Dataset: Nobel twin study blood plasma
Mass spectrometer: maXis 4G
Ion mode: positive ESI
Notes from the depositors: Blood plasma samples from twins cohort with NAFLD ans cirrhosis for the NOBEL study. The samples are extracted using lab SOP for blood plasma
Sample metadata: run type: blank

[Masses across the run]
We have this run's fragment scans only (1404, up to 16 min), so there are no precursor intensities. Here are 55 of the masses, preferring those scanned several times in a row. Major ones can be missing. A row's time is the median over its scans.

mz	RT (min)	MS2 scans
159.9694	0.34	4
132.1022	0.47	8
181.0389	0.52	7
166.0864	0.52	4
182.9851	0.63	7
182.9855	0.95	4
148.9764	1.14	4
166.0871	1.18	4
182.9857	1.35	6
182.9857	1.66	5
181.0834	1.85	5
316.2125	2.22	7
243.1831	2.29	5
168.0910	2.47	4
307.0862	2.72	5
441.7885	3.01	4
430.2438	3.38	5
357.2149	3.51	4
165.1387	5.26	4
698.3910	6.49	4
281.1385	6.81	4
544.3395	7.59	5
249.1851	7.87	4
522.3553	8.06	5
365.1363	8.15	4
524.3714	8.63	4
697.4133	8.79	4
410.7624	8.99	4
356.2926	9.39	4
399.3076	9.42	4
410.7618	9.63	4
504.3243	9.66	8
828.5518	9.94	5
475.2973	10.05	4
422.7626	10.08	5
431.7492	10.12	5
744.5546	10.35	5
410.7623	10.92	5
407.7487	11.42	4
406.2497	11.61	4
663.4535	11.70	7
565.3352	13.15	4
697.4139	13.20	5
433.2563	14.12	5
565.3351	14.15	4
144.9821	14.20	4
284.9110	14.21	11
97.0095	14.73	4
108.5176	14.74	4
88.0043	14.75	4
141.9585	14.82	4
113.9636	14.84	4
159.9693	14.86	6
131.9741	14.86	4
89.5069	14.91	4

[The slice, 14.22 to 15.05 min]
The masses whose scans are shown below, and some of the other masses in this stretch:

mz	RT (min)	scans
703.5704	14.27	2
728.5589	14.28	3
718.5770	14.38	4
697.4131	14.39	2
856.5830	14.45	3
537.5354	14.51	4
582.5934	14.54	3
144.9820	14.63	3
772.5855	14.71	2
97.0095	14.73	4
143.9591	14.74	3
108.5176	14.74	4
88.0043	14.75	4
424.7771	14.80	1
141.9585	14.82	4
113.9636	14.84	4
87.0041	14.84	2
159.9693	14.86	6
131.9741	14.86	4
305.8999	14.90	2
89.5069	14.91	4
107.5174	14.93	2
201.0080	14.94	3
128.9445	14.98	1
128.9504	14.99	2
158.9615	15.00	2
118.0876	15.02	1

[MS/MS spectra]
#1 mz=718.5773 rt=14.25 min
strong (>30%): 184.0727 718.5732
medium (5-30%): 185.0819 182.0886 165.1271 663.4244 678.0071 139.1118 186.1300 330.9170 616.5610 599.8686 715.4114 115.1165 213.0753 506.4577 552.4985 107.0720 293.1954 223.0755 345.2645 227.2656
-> ether phosphatidylcholine; PC O-32:1; C40H80NO7P; [M+H]+.
Assigned peaks: 139.1118 = C9H15O+; 165.1271 = C11H17O+; 184.0727 = C5H15NO4P+; 506.4577 = C32H60NO3+; 552.4985 = C34H66NO4+; 718.5732 = C40H81NO7P+ (precursor)

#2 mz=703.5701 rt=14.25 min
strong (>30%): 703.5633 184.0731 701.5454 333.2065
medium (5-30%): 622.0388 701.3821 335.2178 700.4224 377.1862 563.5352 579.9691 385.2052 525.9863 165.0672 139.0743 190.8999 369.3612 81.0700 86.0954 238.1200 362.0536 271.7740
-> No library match. No formula scored well. Small ions: 81.0700 C6H9+.

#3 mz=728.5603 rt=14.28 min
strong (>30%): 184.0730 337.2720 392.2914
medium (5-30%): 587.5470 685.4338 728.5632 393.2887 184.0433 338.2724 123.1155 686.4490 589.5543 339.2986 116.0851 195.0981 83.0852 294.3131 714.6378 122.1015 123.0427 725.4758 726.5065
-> Ion formula probably C41H79NO7P+. Confidence 0.75.
Assigned peaks: 83.0852 = C6H11+; 184.0730 = C5H15NO4P+; 337.2720 = C21H37O3+; 392.2914 = C20H43NO4P+; 393.2887 = C23H39NO4+•; 589.5543 = C39H73O3+; 728.5632 = C41H79NO7P+ (precursor)

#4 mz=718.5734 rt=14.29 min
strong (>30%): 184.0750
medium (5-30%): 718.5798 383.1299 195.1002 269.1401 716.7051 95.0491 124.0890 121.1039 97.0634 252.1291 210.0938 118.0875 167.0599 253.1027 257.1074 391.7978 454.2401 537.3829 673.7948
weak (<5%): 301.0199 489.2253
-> Probably PC O-32:1, C40H80NO7P, as [M+H]+. Confidence 0.75.
Assigned peaks: 95.0491 = C6H7O+; 184.0750 = C12H10NO+; 718.5798 = C40H81NO7P+ (precursor)

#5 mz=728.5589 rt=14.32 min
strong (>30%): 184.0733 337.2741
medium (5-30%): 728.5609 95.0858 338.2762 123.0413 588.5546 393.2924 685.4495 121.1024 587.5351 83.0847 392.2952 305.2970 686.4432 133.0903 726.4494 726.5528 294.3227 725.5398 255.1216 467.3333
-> Ion formula probably C41H79NO7P+. Confidence 0.75. Likely class: Glycerophospholipids.
Assigned peaks: 83.0847 = C6H11+; 95.0858 = C7H11+; 184.0733 = C5H15NO4P+; 337.2741 = C21H37O3+; 392.2952 = C27H38NO+; 728.5609 = C41H79NO7P+ (precursor)

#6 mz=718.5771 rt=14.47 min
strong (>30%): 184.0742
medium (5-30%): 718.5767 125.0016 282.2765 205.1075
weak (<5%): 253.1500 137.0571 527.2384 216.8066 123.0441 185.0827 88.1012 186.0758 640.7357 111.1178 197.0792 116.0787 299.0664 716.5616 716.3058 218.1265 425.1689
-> ether phosphatidylcholine; PC O-32:1; C40H80NO7P; [M+H]+.
Assigned peaks: 123.0441 = C7H7O2+; 184.0742 = C5H15NO4P+; 718.5767 = C40H81NO7P+ (precursor)

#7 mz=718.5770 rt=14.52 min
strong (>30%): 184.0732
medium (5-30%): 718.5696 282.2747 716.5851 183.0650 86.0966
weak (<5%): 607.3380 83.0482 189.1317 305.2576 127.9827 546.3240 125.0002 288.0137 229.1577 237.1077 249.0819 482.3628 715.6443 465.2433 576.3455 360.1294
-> ether phosphatidylcholine; PC O-32:1; C40H80NO7P; [M+H]+.
Assigned peaks: 83.0482 = C5H7O+; 86.0966 = C5H12N+; 183.0650 = C9H11O4+; 184.0732 = C5H15NO4P+; 718.5696 = C40H81NO7P+ (precursor)

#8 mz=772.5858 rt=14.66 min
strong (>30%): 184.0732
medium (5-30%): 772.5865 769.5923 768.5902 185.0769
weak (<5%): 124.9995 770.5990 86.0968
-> Ion formula C43H83NO8P+; adduct and structure open. Confidence 1.00.
Assigned peaks: 124.9995 = C2H6O4P+; 184.0732 = C5H15NO4P+; 772.5865 = C43H83NO8P+ (precursor)

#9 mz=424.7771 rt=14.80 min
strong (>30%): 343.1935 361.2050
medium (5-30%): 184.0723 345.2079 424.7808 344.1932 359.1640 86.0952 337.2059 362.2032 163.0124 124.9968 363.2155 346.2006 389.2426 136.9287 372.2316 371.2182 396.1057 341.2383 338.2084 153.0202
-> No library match. No formula scored well.

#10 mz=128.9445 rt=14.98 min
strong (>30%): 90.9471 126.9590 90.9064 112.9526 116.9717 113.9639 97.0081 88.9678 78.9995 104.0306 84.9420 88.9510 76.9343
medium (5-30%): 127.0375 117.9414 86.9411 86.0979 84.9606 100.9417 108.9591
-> Reads as inorganic or metal-containing ion. Confidence 0.65.

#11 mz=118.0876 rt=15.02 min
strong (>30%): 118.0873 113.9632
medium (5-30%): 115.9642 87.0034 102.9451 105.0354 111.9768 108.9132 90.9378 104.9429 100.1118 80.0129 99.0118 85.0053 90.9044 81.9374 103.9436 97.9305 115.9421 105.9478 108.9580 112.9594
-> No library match. No formula scored well.

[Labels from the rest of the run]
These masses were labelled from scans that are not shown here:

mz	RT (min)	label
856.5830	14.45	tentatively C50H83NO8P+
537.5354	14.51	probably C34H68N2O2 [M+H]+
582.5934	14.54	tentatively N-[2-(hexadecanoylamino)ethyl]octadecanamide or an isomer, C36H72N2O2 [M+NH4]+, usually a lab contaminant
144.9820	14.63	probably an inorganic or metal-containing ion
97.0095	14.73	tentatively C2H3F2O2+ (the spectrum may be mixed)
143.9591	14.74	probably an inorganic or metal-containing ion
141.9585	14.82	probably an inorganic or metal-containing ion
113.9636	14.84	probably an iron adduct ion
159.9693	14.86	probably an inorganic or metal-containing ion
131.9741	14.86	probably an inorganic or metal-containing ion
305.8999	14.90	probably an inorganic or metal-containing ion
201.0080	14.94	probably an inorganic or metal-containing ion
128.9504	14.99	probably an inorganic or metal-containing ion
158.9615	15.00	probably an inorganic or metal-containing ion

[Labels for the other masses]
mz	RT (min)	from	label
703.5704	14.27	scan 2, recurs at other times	unassigned (perhaps background, or a peak's tail)
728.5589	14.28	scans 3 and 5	tentatively C41H79NO7P+
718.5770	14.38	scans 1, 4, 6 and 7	PC O-32:1, C40H80NO7P [M+H]+
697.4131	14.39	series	probably a PEG-type polymer or detergent, one of a series 44.026 Da apart in neutral mass
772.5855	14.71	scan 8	C43H83NO8P+
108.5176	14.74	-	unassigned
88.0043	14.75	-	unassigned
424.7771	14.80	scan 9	unassigned
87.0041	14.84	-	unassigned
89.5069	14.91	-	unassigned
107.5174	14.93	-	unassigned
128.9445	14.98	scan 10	probably an inorganic or metal-containing ion
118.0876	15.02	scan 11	unassigned